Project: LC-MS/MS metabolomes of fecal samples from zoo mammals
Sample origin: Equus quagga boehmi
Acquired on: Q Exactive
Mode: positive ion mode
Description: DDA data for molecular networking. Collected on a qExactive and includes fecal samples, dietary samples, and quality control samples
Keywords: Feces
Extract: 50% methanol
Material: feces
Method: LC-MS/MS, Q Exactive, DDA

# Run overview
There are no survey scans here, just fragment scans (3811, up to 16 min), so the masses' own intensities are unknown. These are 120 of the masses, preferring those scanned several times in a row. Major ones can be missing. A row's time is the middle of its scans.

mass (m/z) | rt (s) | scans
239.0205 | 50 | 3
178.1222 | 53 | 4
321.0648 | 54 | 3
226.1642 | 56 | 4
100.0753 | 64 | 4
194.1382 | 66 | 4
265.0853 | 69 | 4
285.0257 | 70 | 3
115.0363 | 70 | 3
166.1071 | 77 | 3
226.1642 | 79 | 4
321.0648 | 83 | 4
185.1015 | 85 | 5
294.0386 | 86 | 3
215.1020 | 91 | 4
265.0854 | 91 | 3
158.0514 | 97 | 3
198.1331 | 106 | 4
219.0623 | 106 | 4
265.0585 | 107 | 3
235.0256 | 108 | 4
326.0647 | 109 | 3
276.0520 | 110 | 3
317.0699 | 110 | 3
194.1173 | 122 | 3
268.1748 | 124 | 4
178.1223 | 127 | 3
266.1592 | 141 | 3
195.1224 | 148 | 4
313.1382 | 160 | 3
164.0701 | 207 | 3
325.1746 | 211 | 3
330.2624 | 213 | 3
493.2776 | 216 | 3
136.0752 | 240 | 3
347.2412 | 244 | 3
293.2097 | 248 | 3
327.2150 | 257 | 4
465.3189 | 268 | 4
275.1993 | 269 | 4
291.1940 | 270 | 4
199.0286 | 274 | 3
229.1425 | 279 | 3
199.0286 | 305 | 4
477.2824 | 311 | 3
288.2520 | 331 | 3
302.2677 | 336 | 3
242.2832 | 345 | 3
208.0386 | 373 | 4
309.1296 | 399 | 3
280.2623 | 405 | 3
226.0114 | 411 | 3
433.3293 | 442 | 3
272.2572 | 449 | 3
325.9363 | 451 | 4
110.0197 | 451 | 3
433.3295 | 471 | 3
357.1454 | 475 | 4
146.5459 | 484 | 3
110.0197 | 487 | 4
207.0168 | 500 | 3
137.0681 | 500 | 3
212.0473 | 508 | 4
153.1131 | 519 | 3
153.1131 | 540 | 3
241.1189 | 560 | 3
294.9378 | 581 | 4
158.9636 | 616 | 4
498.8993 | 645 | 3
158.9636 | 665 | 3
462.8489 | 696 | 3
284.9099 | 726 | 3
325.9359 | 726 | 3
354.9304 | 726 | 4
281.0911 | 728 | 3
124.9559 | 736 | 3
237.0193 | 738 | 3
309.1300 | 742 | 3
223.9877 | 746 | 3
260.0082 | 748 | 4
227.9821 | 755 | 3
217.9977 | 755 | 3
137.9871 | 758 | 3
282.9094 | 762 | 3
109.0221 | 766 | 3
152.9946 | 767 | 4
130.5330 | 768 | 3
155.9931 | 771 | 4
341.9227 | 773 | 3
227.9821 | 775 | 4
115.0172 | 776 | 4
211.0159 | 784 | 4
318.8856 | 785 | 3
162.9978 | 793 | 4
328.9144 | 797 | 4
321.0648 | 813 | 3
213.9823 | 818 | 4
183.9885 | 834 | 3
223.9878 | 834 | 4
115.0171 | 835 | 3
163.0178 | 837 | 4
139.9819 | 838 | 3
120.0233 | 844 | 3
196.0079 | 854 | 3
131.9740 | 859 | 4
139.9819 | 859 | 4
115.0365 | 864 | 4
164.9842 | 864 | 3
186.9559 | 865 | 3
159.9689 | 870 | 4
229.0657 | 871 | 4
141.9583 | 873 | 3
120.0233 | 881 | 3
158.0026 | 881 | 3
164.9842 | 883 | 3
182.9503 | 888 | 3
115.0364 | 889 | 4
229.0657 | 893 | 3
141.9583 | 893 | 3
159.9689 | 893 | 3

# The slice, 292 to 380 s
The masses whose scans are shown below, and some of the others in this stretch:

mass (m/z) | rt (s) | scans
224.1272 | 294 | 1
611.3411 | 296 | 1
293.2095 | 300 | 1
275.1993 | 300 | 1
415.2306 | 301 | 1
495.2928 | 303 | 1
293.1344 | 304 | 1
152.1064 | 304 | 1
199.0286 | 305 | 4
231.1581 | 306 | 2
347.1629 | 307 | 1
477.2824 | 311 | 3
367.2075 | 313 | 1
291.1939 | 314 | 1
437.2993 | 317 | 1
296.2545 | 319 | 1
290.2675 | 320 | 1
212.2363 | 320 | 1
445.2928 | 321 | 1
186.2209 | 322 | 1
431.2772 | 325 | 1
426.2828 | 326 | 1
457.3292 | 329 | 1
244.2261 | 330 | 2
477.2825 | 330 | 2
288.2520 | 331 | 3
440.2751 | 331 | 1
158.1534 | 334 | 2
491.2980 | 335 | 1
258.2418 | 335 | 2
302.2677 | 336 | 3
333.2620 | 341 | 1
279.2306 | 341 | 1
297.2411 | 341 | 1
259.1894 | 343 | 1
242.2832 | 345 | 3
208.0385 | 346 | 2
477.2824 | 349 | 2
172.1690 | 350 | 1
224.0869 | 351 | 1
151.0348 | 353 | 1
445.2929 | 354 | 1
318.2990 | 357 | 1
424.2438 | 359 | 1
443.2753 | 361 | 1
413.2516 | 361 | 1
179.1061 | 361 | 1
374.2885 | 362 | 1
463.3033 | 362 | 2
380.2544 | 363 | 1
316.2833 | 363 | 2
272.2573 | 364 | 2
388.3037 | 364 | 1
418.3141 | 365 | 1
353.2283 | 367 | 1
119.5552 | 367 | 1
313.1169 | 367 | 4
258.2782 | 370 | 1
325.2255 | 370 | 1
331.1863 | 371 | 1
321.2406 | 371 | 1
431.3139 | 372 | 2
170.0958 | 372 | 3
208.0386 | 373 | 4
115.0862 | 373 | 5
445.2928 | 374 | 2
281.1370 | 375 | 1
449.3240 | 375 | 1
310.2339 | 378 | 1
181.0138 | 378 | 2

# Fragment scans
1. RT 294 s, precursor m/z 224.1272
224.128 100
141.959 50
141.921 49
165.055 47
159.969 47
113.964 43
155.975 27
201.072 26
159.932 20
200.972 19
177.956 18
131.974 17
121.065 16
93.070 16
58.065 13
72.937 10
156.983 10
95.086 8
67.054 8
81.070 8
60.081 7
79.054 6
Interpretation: Ion formula probably C12H18NO3+. This spectrum alone may not be enough to confirm it. Some main peaks are unassigned, so the spectrum may be mixed.

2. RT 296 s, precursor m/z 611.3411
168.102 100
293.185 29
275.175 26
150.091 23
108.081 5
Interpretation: Ion formula probably C33H47N4O7+. Confidence 0.83. Likely class: Tetrapyrroles and derivatives. A better scan would help confirm this.
Fragment ions: 293.185: C16H25N2O3+ | 275.175: C16H23N2O2+ | 168.102: C9H14NO2+ | 150.091: C9H12NO+ | 108.081: C7H10N+

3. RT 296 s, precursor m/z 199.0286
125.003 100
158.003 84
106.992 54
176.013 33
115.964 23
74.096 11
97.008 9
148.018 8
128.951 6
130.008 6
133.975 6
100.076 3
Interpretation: Likely inorganic or metal-containing ion. A better scan would help confirm this. Confidence 0.78.

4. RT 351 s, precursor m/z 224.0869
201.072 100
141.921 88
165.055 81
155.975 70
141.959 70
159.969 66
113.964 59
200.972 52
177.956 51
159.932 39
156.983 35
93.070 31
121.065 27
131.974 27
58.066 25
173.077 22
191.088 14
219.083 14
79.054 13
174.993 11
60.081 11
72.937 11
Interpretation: Small ions: 121.065 C8H9O+, 93.070 C7H9+, 79.054 C6H7+, 58.066 C3H8N+. No confident formula. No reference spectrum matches.

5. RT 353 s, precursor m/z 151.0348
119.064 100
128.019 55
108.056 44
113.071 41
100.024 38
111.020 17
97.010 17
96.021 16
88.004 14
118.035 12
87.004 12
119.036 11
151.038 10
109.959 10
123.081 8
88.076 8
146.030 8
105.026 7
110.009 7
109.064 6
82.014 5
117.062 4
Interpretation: No confident formula. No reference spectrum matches.

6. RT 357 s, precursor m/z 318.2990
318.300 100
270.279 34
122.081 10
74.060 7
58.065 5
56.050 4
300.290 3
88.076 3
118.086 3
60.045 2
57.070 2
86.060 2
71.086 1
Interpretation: [M+H]+ of C18H39NO3; a weak lead is N,N-bis(2-hydroxyethyl)tetradecan-1-amine oxide, CCCCCCCCCCCCCC[N+]([O-])(CCO)CCO or something close to it. Confidence 0.68. Likely class: Organonitrogen compounds.
Fragment ions: 318.300: precursor | 300.290: C18H38NO2+ | 270.279: C17H36NO+ | 122.081: C4H12NO3+ | 118.086: C5H12NO2+ | 88.076: C4H10NO+ | 86.060: C4H8NO+ | 74.060: C3H8NO+ | 71.086: C5H11+ | 60.045: C2H6NO+ | 58.065: C3H8N+ | 57.070: C4H9+ | 56.050: C3H6N+

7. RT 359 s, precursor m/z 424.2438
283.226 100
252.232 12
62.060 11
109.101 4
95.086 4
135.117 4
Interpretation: lysophosphatidylethanolamine; LPE 14:1; C19H38NO7P; [M+H]+.
Fragment ions: 283.226: C17H31O3+ | 252.232: C16H30NO+ | 109.101: C8H13+ | 62.060: C2H8NO+

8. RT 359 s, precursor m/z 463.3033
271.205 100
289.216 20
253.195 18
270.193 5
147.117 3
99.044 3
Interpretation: C27H43O6+; most likely C27H42O6 as [M+H]+. No structure assigned. Confidence 0.85.
Fragment ions: 289.216: C19H29O2+ | 271.205: C19H27O+ | 253.195: C19H25+

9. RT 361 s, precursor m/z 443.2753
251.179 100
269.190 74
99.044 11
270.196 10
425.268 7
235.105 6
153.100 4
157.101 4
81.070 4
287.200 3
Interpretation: Ion formula probably C27H39O5+. Confidence 0.75. Likely class: Steroids and steroid derivatives.
Fragment ions: 425.268: C27H37O4+ | 269.190: C19H25O+ | 251.179: C19H23+ | 99.044: C5H7O2+

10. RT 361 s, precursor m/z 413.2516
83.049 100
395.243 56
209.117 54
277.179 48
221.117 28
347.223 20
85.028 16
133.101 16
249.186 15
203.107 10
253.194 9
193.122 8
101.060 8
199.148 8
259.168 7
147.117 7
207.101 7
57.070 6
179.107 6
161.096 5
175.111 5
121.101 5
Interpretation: Composition C22H37O7+; not identified further. Confidence 0.99.
Fragment ions: 395.243: C22H35O6+ | 347.223: C21H31O4+ | 249.186: C16H25O2+ | 221.117: C13H17O3+ | 209.117: C12H17O3+ | 207.101: C12H15O3+ | 203.107: C13H15O2+ | 199.148: C15H19+ | 193.122: C12H17O2+ | 179.107: C11H15O2+ | 175.111: C12H15O+ | 161.096: C11H13O+ | 147.117: C11H15+ | 133.101: C10H13+ | 121.101: C9H13+ | 101.060: C5H9O2+ | 85.028: C4H5O2+ | 83.049: C5H7O+ | 57.070: C4H9+

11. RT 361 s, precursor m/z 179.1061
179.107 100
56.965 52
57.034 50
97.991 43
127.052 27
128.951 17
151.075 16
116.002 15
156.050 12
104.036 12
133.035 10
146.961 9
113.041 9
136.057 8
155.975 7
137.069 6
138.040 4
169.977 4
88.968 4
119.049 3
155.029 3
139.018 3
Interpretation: Ion formula probably C11H15O2+. This spectrum alone may not be enough to confirm it. Some main peaks are unassigned, so the spectrum may be mixed.

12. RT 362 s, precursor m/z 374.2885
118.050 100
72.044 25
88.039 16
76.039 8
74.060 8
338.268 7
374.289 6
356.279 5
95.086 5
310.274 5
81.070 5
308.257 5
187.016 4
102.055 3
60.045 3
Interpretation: C20H40NO5+; most likely C20H39NO5 as [M+H]+. No structure assigned. Confidence 0.89.
Fragment ions: 374.289: precursor | 356.279: C20H38NO4+ | 338.268: C20H36NO3+ | 310.274: C19H36NO2+ | 308.257: C19H34NO2+ | 118.050: C4H8NO3+ | 95.086: C7H11+ | 88.039: C3H6NO2+ | 81.070: C6H9+ | 76.039: C2H6NO2+ | 74.060: C3H8NO+ | 72.044: C3H6NO+

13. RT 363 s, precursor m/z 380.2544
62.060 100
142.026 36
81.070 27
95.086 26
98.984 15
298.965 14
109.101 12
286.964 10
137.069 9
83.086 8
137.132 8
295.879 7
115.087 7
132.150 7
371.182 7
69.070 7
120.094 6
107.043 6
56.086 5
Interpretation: Formula candidates: C18H39NO5P+ 0.53. If right, neutral C18H38NO5P, [M+H]+. Under C18H39NO5P+: assigned ions: 142.026 C2H9NO4P+, 137.132 C10H17+, 109.101 C8H13+, 98.984 H4O4P+, 95.086 C7H11+, 83.086 C6H11+, 81.070 C6H9+, 69.070 C5H9+, 62.060 C2H8NO+. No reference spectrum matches.

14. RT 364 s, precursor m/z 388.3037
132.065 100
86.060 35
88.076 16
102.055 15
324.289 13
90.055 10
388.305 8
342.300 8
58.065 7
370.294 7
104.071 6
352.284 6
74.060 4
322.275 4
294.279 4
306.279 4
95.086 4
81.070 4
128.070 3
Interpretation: C21H42NO5+; most likely C21H41NO5 as [M+H]+. No structure assigned. Confidence 0.84.
Fragment ions: 388.305: precursor | 370.294: C21H40NO4+ | 352.284: C21H38NO3+ | 342.300: C20H40NO3+ | 324.289: C20H38NO2+ | 322.275: C20H36NO2+ | 132.065: C5H10NO3+ | 104.071: C4H10NO2+ | 102.055: C4H8NO2+ | 90.055: C3H8NO2+ | 88.076: C4H10NO+ | 86.060: C4H8NO+ | 74.060: C3H8NO+ | 58.065: C3H8N+

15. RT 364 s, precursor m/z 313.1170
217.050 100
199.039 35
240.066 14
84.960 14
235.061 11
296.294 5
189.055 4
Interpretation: Level 4: C17H16N2O4 | [M+H]+.
Fragment ions: 240.066: C14H10NO3+ | 217.050: C12H9O4+ | 199.039: C12H7O3+

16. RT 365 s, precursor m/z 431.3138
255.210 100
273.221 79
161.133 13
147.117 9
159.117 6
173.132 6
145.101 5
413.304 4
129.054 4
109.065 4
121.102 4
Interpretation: Composition C27H43O4+; not identified further. Confidence 1.00. Likely class: Steroids and steroid derivatives.
Chance of each structure for C27H42O4 [M+H]+: C=C1COC2(OC3CC4C5CCC6CC(O)CCC6(C)C5CCC4(C)C3C2C)C(O)C1 (in silico), p=0.11 | something else, p=0.89
Fragment ions: 413.304: C27H41O3+ | 273.221: C19H29O+ | 255.210: C19H27+ | 173.132: C13H17+ | 161.133: C12H17+ | 159.117: C12H15+ | 147.117: C11H15+ | 145.101: C11H13+ | 129.054: C6H9O3+

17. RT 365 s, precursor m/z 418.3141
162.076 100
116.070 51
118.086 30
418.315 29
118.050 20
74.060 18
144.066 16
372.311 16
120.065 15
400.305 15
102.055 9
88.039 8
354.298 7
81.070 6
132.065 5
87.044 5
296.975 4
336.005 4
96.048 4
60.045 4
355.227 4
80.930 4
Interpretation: Ion formula probably C22H44NO6+. Confidence 0.68.
Fragment ions: 418.315: precursor | 400.305: C22H42NO5+ | 372.311: C21H42NO4+ | 162.076: C6H12NO4+ | 144.066: C6H10NO3+ | 132.065: C5H10NO3+ | 120.065: C4H10NO3+ | 118.086: C5H12NO2+ | 118.050: C4H8NO3+ | 116.070: C5H10NO2+ | 102.055: C4H8NO2+ | 88.039: C3H6NO2+ | 87.044: C4H7O2+ | 81.070: C6H9+ | 74.060: C3H8NO+

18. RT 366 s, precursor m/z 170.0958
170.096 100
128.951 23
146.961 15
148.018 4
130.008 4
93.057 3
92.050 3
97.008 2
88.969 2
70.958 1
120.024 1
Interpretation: Ion formula probably C12H12N+.

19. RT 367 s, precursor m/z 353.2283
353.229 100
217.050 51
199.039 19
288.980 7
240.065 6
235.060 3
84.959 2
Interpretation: Ion formula probably C18H34NaO5+. This ion alone may not settle the call.

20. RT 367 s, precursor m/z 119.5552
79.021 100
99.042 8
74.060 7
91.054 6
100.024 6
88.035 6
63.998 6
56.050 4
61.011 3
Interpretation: No confident formula. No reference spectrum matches.

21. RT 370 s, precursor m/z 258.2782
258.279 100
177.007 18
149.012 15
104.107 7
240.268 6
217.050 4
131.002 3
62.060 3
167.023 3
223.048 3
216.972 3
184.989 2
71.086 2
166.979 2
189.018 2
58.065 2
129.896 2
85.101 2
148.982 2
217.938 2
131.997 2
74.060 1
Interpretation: Composition C16H36NO+; not identified further. A better scan would help confirm this.

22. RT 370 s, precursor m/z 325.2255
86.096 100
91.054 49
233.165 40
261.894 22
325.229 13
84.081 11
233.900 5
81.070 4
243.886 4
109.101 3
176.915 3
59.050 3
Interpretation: [M]+ of C21H29N2O, probably Denatonium, CC[N+](CC)(CC(=O)Nc1c(C)cccc1C)Cc1ccccc1. Confidence 0.87. Likely class: Carboxylic acids and derivatives.
Chance of each structure for C21H29N2O [M]+: Denatonium, CC[N+](CC)(CC(=O)Nc1c(C)cccc1C)Cc1ccccc1, p=0.87 | something else, p=0.13
Fragment ions: 325.229: precursor | 233.165: C14H21N2O+ | 91.054: C7H7+ benzyl/tropylium | 86.096: C5H12N+ | 84.081: C5H10N+ | 81.070: C6H9+

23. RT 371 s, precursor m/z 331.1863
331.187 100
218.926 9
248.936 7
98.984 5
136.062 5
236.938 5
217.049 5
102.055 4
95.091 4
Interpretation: Ion formula probably C18H28NaO4+. A better scan would help confirm this.

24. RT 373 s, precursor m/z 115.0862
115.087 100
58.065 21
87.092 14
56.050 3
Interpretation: C5H11N2O+; most likely C5H10N2O as [M+H]+. No structure assigned. Confidence 0.90.
Chance of each structure for C5H10N2O [M+H]+: 1,3-Dimethyl-2-imidazolidinone, CN1CCN(C)C1=O, p=0.34 | 1-methylpiperazin-2-one, CN1CCNCC1=O, p=0.07 | something else, p=0.59
Fragment ions: 115.087: precursor | 87.092: C4H11N2+ | 58.065: C3H8N+ | 56.050: C3H6N+

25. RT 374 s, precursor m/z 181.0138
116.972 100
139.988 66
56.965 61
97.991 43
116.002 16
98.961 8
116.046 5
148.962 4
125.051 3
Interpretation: Likely inorganic or metal-containing ion. Confidence 0.80.

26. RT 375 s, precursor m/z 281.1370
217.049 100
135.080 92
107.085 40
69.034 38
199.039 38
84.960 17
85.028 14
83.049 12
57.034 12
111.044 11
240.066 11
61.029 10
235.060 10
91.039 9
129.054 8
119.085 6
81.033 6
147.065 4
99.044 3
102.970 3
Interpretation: Composition C15H21O5+; not identified further. Confidence 0.99.
Fragment ions: 147.065: C6H11O4+ | 135.080: C9H11O+ | 129.054: C6H9O3+ | 119.085: C9H11+ | 111.044: C6H7O2+ | 107.085: C8H11+ | 91.039: C3H7O3+ | 85.028: C4H5O2+ | 83.049: C5H7O+ | 81.033: C5H5O+ | 69.034: C4H5O+ | 61.029: C2H5O2+ | 57.034: C3H5O+

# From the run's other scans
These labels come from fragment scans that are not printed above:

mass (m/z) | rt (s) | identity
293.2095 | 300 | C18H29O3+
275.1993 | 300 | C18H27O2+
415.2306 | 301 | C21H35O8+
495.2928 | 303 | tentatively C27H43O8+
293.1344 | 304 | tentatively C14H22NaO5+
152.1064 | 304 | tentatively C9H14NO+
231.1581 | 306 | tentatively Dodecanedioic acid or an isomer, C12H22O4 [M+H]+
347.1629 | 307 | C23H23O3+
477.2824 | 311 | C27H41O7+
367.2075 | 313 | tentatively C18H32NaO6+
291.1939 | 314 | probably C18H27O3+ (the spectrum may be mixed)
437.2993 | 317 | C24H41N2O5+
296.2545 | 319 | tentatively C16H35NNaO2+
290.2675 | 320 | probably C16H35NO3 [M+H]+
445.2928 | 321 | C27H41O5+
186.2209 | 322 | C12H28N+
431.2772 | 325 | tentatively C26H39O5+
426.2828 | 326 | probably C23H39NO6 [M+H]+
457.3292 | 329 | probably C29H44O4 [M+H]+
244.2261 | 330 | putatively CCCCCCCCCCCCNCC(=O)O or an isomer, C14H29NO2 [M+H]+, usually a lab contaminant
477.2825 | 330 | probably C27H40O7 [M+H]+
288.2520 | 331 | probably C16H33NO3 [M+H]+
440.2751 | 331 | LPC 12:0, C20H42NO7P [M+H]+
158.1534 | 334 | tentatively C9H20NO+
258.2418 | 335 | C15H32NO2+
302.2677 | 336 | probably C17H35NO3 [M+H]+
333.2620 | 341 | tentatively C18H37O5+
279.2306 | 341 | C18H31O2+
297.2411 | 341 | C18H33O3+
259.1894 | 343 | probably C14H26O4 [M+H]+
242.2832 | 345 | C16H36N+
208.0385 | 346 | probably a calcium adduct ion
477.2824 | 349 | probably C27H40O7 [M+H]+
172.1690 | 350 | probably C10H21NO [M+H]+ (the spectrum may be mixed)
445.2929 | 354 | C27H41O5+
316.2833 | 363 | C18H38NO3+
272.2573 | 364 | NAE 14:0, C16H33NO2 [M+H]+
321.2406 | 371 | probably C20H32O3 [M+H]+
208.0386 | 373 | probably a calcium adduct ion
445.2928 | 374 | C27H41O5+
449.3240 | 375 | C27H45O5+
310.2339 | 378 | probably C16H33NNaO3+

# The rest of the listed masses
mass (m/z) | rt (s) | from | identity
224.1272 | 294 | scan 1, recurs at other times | tentatively C12H18NO3+ (the spectrum may be mixed) (perhaps background, or a peak's tail)
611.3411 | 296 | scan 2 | tentatively C33H47N4O7+
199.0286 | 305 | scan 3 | probably an inorganic or metal-containing ion
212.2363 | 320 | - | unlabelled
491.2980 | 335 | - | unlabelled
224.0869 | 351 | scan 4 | unlabelled
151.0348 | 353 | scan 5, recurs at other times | unlabelled (perhaps background, or a peak's tail)
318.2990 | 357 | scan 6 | tentatively N,N-bis(2-hydroxyethyl)tetradecan-1-amine oxide or an isomer, C18H39NO3 [M+H]+, usually a lab contaminant
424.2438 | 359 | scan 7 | LPE 14:1, C19H38NO7P [M+H]+
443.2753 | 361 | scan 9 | tentatively C27H39O5+
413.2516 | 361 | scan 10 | C22H37O7+
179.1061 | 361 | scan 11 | tentatively C11H15O2+ (the spectrum may be mixed)
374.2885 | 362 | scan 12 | probably C20H39NO5 [M+H]+
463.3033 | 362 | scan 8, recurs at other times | probably C27H42O6 [M+H]+ (perhaps background, or a peak's tail)
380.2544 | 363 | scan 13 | unlabelled
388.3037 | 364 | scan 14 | probably C21H41NO5 [M+H]+
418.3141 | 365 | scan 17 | tentatively C22H44NO6+
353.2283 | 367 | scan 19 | tentatively C18H34NaO5+
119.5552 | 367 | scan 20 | unlabelled
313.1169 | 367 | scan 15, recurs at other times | probably C17H16N2O4 [M+H]+ (perhaps background, or a peak's tail)
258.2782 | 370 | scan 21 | probably C16H36NO+
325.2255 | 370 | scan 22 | likely Denatonium, C21H29N2O [M]+, usually a lab contaminant
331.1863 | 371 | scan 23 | tentatively C18H28NaO4+
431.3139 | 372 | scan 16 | C27H43O4+
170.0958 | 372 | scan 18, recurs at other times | tentatively C12H12N+ (perhaps background, or a peak's tail)
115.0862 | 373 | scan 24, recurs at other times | probably C5H10N2O [M+H]+ (perhaps background, or a peak's tail)
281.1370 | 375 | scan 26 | C15H21O5+
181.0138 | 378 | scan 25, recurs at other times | probably an inorganic or metal-containing ion (perhaps background, or a peak's tail)